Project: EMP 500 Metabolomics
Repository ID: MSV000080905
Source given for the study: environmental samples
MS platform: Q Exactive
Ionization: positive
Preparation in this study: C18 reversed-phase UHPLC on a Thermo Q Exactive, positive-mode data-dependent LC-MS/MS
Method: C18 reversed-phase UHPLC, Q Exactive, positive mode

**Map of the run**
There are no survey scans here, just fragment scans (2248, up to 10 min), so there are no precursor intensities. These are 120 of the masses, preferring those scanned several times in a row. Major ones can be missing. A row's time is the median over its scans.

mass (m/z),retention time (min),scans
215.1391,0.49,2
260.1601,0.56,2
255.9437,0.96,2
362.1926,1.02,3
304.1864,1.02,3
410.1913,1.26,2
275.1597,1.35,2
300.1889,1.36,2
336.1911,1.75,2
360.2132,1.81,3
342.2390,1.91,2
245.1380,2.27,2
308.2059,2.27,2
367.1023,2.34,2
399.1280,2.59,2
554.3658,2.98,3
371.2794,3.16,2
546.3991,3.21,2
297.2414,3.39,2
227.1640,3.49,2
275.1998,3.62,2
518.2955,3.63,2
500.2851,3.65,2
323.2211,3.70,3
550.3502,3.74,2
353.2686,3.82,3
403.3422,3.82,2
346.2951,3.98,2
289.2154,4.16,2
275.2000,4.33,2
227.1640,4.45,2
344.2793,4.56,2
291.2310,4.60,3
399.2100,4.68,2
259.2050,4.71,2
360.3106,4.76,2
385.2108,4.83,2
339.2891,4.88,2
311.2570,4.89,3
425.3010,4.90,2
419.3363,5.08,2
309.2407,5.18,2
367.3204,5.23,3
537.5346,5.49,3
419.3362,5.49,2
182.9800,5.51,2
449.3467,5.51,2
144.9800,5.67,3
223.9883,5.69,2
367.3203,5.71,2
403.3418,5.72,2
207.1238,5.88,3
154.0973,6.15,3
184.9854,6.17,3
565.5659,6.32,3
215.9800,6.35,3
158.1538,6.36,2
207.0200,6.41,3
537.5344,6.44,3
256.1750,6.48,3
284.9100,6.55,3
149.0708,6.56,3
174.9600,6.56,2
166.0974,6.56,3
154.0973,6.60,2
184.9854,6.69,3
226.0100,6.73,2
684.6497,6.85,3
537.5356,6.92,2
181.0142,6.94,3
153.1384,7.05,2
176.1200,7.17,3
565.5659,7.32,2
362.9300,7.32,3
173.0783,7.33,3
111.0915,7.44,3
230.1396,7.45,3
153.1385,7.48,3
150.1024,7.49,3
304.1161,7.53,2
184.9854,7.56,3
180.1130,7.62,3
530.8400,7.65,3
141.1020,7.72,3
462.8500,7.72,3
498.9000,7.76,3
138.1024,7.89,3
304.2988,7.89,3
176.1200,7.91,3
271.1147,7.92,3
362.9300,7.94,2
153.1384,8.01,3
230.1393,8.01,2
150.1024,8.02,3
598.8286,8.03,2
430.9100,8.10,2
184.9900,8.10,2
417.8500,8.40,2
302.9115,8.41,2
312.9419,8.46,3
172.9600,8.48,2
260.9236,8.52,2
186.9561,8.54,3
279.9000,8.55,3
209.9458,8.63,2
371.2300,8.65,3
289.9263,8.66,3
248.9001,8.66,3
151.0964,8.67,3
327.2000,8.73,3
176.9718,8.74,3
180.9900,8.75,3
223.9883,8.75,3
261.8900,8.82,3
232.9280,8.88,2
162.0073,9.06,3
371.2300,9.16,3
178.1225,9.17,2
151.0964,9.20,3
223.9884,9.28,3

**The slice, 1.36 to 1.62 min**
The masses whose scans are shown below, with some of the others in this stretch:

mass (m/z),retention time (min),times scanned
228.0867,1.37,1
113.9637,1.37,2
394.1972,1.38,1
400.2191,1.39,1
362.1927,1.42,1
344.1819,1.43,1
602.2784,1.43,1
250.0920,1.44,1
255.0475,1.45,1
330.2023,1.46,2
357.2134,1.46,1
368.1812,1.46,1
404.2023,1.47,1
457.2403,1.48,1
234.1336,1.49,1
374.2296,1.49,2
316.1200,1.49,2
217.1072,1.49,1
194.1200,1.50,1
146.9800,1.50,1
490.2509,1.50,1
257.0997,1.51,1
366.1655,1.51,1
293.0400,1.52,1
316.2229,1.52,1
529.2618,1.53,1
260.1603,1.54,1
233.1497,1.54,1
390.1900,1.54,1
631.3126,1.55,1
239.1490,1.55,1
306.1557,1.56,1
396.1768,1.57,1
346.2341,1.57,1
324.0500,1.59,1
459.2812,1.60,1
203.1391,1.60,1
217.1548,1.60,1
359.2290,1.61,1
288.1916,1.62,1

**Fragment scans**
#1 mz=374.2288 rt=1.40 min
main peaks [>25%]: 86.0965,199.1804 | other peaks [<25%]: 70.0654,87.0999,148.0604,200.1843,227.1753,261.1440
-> Tentatively Ile-Ile-Glu, CCC(C)C(N)C(=O)NC(C(=O)NC(CCC(=O)O)C(=O)O)C(C)CC or a related isomer (C17H31N3O6, [M+H]+). (p = 0.51).
Chance of each structure for C17H31N3O6 [M+H]+: Ile-Ile-Glu, CCC(C)C(N)C(=O)NC(C(=O)NC(CCC(=O)O)C(=O)O)C(C)CC (0.16) | Leu-Leu-Glu, CC(C)CC(N)C(=O)NC(CC(C)C)C(=O)NC(CCC(=O)O)C(=O)O (0.10) | Ile-Leu-Glu, CCC(C)C(N)C(=O)NC(CC(C)C)C(=O)NC(CCC(=O)O)C(=O)O (0.07) | Leu-Ile-Glu, CCC(C)C(NC(=O)C(N)CC(C)C)C(=O)NC(CCC(=O)O)C(=O)O (0.05) | none of these (0.62)
Fragment ions: 86.0965: C5H12N+ | 148.0604: C5H10NO4+ | 199.1804: C11H23N2O+ loss of C6H9NO5 | 227.1753: C12H23N2O2+ loss of C5H9NO4 | 261.1440: C11H21N2O5+ loss of C6H11NO

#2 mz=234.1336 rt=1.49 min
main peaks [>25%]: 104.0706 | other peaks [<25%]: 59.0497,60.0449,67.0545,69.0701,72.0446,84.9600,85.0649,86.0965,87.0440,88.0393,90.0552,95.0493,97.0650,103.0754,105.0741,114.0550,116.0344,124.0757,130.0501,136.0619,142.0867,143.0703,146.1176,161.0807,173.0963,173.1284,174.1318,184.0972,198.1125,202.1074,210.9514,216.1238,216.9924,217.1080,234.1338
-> [M+H]+ of C10H19NO5; best candidate, uncertain: Methyl pantothenate, COC(=O)CCNC(=O)C(O)C(C)(C)CO. (p = 0.62).
Chance of each structure for C10H19NO5 [M+H]+: Methyl pantothenate, COC(=O)CCNC(=O)C(O)C(C)(C)CO (0.62) | none of these (0.38)
Fragment ions: 69.0701: C5H9+ loss of C5H11NO5 | 72.0446: C3H6NO+ loss of C7H14O4 | 85.0649: C5H9O+ loss of C5H11NO4 | 86.0965: C5H12N+ loss of C5H8O5 | 87.0440: C4H7O2+ loss of C6H13NO3 | 88.0393: C3H6NO2+ loss of C7H14O3 | 103.0754: C5H11O2+ loss of C5H9NO3 | 104.0706: C4H10NO2+ loss of C6H10O3 | 124.0757: C7H10NO+ | 130.0501: C5H8NO3+ loss of C5H12O2 | 143.0703: C7H11O3+ loss of C3H9NO2 | 146.1176: C7H16NO2+ loss of C3H4O3 | 184.0972: C9H14NO3+ | 202.1074: C9H16NO4+ loss of CH4O | 216.1238: C10H18NO4+ loss of H2O | 217.1080: C10H17O5+ loss of NH3 | 234.1338: C10H20NO5+ (precursor)

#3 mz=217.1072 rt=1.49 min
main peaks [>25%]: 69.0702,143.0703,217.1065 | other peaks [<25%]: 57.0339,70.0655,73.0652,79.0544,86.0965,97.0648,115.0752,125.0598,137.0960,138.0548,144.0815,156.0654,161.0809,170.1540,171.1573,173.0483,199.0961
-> Comes out with scan 2, and together they fit one molecule, C10H19NO5, as [M+H]+ there and [M+H-NH3]+ here. From this scan alone: Small ions: 144.0815 C10H10N+, 143.0703 C7H11O3+, 125.0598 C7H9O2+, 97.0648 C6H9O+, 86.0965 C5H12N+, 79.0544 C6H7+, 73.0652 C4H9O+, 69.0702 C5H9+, 57.0339 C3H5O+. Possible markers: 86.0965 (leucine or isoleucine immonium).

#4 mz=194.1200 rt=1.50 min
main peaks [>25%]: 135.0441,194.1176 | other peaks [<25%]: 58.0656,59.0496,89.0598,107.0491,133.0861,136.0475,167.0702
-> Ion C11H16NO2+, likely [M+H]+ of C11H15NO2; structure open. (p = 0.83).
Chance of each structure for C11H15NO2 [M+H]+: Butyl 4-aminobenzoate, CCCCOC(=O)c1ccc(N)cc1 (0.20) | pentyl pyridine-4-carboxylate, CCCCCOC(=O)c1ccncc1 (0.04) | none of these (0.76)
Fragment ions: 58.0656: C3H8N+ loss of C8H8O2 | 135.0441: C8H7O2+ loss of C3H9N | 194.1176: C11H16NO2+ (precursor)

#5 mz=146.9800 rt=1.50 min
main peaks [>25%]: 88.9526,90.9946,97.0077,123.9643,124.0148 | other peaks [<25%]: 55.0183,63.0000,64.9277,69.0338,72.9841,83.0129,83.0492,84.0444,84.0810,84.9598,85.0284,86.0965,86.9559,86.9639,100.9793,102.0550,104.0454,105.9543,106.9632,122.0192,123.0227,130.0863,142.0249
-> Unknown.

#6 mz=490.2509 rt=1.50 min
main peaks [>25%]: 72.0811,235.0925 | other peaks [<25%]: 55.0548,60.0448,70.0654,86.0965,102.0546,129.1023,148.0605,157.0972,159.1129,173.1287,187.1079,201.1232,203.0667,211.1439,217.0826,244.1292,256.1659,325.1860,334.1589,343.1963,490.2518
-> Small ions: 157.0972 C7H13N2O2+, 129.1023 C6H13N2O+, 72.0811 C4H10N+, 60.0448 C2H6NO+.

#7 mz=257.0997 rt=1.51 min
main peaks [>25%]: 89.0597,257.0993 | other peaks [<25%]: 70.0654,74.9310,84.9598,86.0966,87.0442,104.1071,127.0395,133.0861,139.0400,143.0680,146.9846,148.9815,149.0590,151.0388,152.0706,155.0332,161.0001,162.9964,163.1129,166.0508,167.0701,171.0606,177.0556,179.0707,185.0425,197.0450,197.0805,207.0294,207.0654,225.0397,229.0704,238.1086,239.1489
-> Small ions: 133.0861 C6H13O3+, 104.1071 C5H14NO+, 89.0597 C4H9O2+, 87.0442 C4H7O2+, 86.0966 C5H12N+, 70.0654 C4H8N+. Possible markers: 133.0861 (polyethylene glycol unit), 104.1071 (choline), 89.0597 (polyethylene glycol unit).

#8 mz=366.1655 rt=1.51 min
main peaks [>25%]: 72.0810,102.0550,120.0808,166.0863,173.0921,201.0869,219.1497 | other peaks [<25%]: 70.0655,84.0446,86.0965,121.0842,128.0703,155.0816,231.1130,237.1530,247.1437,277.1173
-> Tentatively Glu-Ala-Phe, CC(NC(=O)C(N)CCC(=O)O)C(=O)NC(Cc1ccccc1)C(=O)O or a related isomer (C17H23N3O6, [M+H]+). (p = 0.53).
Chance of each structure for C17H23N3O6 [M+H]+: Glu-Ala-Phe, CC(NC(=O)C(N)CCC(=O)O)C(=O)NC(Cc1ccccc1)C(=O)O (0.42) | none of these (0.58)
Fragment ions: 70.0655: C4H8N+ | 72.0810: C4H10N+ | 84.0446: C4H6NO+ | 86.0965: C5H12N+ | 102.0550: C4H8NO2+ | 120.0808: C8H10N+ | 155.0816: C7H11N2O2+ | 166.0863: C9H12NO2+ | 173.0921: C7H13N2O3+ loss of C10H11NO3 | 201.0869: C8H13N2O4+ loss of C9H11NO2 | 219.1497: C13H19N2O+ loss of C4H5NO5 | 231.1130: C13H15N2O2+ loss of C4H9NO4 | 247.1437: C14H19N2O2+ loss of C3H5NO4 | 277.1173: C14H17N2O4+ loss of C3H7NO2

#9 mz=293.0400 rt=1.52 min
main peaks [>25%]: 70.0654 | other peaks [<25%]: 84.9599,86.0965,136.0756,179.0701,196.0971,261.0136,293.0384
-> Small ions: 70.0654 C4H8N+. Possible markers: 70.0654 (proline immonium). Formula candidates: C13H13N2O2S2+, score 0.12.

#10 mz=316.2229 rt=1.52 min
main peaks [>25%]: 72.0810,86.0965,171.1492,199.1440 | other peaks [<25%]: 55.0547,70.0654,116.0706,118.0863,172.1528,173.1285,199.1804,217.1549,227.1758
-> [M+H]+ of C15H29N3O4; probably CC(C)C(N)C(=O)NC(C(=O)NC(C(=O)O)C(C)C)C(C)C or a near isomer. (p = 0.71).
Fragment ions: 70.0654: C4H8N+ | 72.0810: C4H10N+ | 86.0965: C5H12N+ | 116.0706: C5H10NO2+ | 171.1492: C9H19N2O+ loss of C6H11NO3 | 199.1440: C10H19N2O2+ loss of C5H11NO2 | 199.1804: C11H23N2O+ loss of C4H7NO3 | 217.1549: C10H21N2O3+ loss of C5H9NO

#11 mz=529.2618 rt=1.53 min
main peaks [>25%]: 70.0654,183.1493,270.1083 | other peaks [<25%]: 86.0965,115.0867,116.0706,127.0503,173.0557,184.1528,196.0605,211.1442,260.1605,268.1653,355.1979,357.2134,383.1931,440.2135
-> Best ion formula, uncertain: C22H37N6O9+. (p = 0.51).
Fragment ions: 70.0654: C4H8N+ | 86.0965: C5H12N+ | 115.0867: C5H11N2O+ | 127.0503: C5H7N2O2+ | 183.1493: C10H19N2O+ | 211.1442: C11H19N2O2+ | 270.1083: C11H16N3O5+ | 383.1931: C17H27N4O6+ loss of C5H10N2O3 | 440.2135: C19H30N5O7+ loss of C3H7NO2

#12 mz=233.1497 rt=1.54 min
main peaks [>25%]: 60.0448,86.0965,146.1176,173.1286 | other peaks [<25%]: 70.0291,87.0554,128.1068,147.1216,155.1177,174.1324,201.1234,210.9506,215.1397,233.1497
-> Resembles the [M+H]+ spectrum of Ser-Ile (CCC(C)C(NC(=O)C(N)CO)C(=O)O, m/z 219.1339); the precursor differs by +CH2. 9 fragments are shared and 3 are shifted. Formula C10H20N2O4, [M+H]+. Most simply one more CH2 (methylated form or homolog), position undetermined. The link is tentative.
Fragment ions: 60.0448: C2H6NO+ loss of C8H15NO3 | 86.0965: C5H12N+ loss of C5H9NO4 | 87.0554: C3H7N2O+ loss of C7H14O3 | 128.1068: C7H14NO+ loss of C3H7NO3 | 146.1176: C7H16NO2+ loss of C3H5NO2 | 155.1177: C8H15N2O+ loss of C2H6O3 | 173.1286: C8H17N2O2+ loss of C2H4O2 | 201.1234: C9H17N2O3+ loss of CH4O | 215.1397: C10H19N2O3+ loss of H2O | 233.1497: C10H21N2O4+ (precursor)

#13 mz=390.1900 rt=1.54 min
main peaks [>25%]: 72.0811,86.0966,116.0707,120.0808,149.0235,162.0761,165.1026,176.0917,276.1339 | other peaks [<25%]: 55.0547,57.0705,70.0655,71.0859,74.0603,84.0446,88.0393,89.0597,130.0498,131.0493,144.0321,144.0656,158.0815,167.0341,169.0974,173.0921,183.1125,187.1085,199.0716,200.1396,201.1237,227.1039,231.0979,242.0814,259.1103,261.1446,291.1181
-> Best ion formula, uncertain: C21H28NO6+. (p = 0.59).
Fragment ions: 57.0705: C4H9+ | 70.0655: C4H8N+ | 71.0859: C5H11+ | 72.0811: C4H10N+ | 84.0446: C4H6NO+ | 86.0966: C5H12N+ | 116.0707: C5H10NO2+ | 120.0808: C8H10N+ | 130.0498: C5H8NO3+ | 144.0656: C6H10NO3+ | 149.0235: C8H5O3+ | 162.0761: C6H12NO4+ | 167.0341: C8H7O4+ | 176.0917: C7H14NO4+ | 259.1103: C19H15O+

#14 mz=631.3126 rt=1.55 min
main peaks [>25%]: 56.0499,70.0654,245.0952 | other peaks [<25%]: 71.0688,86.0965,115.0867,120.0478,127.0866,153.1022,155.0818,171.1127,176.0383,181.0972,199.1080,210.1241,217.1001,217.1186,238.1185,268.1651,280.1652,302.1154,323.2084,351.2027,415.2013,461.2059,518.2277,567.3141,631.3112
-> Small ions: 153.1022 C8H13N2O+, 86.0965 C5H12N+, 70.0654 C4H8N+, 56.0499 C3H6N+. Possible markers: 70.0654 (proline immonium).

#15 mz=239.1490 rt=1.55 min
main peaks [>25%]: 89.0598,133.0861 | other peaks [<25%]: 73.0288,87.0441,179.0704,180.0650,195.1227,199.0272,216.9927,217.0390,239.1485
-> [M+H]+ of C10H22O6; probably pentaethylene glycol, OCCOCCOCCOCCOCCO or a near isomer. (p = 0.79).
Chance of each structure for C10H22O6 [M+H]+: pentaethylene glycol, OCCOCCOCCOCCOCCO (0.42) | none of these (0.58)
Fragment ions: 73.0288: C3H5O2+ | 89.0598: C4H9O2+ loss of C6H14O4 | 133.0861: C6H13O3+ loss of C4H10O3 | 195.1227: C8H19O5+ loss of C2H4O | 239.1485: C10H23O6+ (precursor)

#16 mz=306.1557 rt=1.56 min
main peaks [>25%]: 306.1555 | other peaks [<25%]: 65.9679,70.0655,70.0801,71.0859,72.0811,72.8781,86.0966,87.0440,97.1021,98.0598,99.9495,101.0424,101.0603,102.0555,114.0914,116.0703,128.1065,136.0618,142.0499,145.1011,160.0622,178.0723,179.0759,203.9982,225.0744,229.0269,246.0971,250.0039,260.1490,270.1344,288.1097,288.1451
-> Best ion formula, uncertain: C14H20N5O3+. (p = 0.59).
Fragment ions: 70.0655: C4H8N+ | 71.0859: C5H11+ | 72.0811: C4H10N+ | 86.0966: C5H12N+ | 87.0440: C4H7O2+ | 97.1021: C7H13+ | 98.0598: C5H8NO+ | 101.0603: C5H9O2+ | 102.0555: C4H8NO2+ | 114.0914: C6H12NO+ loss of C8H8N4O2 | 116.0703: C5H10NO2+ loss of C9H10N4O | 128.1065: C7H14NO+ loss of C7H6N4O2 | 136.0618: C5H6N5+ loss of C9H14O3 | 142.0499: C6H8NO3+ loss of C8H12N4 | 145.1011: C11H13+ loss of C3H7N5O3 | 160.0622: C7H6N5+ loss of C7H14O3 | 178.0723: C7H8N5O+ loss of C7H12O2 | 270.1344: C14H16N5O+ loss of 2 H2O | 288.1451: C14H18N5O2+ loss of H2O | 306.1555: C14H20N5O3+ (precursor)

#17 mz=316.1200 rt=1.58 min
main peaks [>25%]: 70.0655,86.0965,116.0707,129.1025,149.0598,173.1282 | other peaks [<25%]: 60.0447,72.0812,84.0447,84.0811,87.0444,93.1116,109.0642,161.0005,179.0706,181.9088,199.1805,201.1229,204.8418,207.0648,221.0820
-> Small ions: 116.0707 C5H10NO2+, 87.0444 C4H7O2+, 86.0965 C5H12N+, 84.0811 C5H10N+, 72.0812 C4H10N+, 70.0655 C4H8N+. Possible markers: 86.0965 (leucine or isoleucine immonium), 70.0655 (proline immonium).

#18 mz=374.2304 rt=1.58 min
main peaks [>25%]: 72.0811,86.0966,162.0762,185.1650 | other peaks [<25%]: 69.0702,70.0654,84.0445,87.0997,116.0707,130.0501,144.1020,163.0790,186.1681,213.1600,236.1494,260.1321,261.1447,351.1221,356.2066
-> Ion C17H32N3O6+, likely [M+H]+ of C17H31N3O6; structure open. (p = 0.95).
Fragment ions: 70.0654: C4H8N+ | 72.0811: C4H10N+ | 86.0966: C5H12N+ | 116.0707: C5H10NO2+ | 130.0501: C5H8NO3+ | 162.0762: C6H12NO4+ | 185.1650: C10H21N2O+ loss of C7H11NO5 | 213.1600: C11H21N2O2+ loss of C6H11NO4 | 236.1494: C10H22NO5+ loss of C7H10N2O | 261.1447: C11H21N2O5+ loss of C6H11NO

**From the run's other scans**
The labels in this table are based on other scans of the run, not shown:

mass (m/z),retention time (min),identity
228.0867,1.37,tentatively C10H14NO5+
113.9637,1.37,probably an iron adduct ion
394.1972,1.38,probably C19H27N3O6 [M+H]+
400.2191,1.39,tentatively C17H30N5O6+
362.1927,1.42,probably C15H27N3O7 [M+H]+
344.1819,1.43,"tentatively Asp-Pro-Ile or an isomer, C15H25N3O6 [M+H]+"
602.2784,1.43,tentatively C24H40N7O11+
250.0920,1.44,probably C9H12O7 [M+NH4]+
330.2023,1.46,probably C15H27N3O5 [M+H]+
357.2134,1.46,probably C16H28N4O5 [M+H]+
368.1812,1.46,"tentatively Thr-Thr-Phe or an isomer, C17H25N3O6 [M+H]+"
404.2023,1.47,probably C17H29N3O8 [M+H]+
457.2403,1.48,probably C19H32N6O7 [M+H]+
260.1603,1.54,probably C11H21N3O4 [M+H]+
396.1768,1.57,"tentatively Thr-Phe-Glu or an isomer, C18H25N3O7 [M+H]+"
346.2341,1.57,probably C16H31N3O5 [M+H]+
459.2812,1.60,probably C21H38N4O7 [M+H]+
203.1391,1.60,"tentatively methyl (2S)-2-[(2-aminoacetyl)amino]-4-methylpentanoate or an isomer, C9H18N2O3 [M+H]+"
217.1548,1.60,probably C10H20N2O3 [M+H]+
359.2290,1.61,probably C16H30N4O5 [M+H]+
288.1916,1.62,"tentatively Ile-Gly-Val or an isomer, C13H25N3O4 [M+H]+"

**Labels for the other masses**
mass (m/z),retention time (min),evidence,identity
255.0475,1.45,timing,probably [M+Na]+ of the molecule that gives 250.0920 (C9H12O7)
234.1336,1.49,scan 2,"tentatively Methyl pantothenate, C10H19NO5 [M+H]+"
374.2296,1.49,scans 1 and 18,"tentatively Ile-Ile-Glu or an isomer, C17H31N3O6 [M+H]+"
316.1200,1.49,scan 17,unknown
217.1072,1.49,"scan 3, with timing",probably [M+H-NH3]+ of the molecule that gives 234.1336 (tentatively Methyl pantothenate)
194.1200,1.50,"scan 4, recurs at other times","probably C11H15NO2 [M+H]+ (perhaps background, or a peak's tail)"
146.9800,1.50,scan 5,unknown
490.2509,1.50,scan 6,unknown
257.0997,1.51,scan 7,unknown
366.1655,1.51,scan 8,"tentatively Glu-Ala-Phe or an isomer, C17H23N3O6 [M+H]+"
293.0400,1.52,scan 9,unknown
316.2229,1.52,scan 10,"likely CC(C)C(N)C(=O)NC(C(=O)NC(C(=O)O)C(C)C)C(C)C or an isomer, C15H29N3O4 [M+H]+"
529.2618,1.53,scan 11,tentatively C22H37N6O9+
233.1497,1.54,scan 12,probably C10H20N2O4 [M+H]+
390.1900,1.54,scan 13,tentatively C21H28NO6+
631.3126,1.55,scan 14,unknown
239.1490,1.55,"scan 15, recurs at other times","likely pentaethylene glycol or an isomer, C10H22O6 [M+H]+, usually a lab contaminant (perhaps background, or a peak's tail)"
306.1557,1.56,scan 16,tentatively C14H20N5O3+
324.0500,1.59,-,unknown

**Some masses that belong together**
- At 1.44 min, 2 masses probably come from one molecule, C9H12O7: 250.0920 [M+NH4]+ and 255.0475 [M+Na]+.
- At 1.49 min, 2 masses probably come from one molecule, tentatively Methyl pantothenate (C10H19NO5): 234.1336 [M+H]+ and 217.1072 [M+H-NH3]+.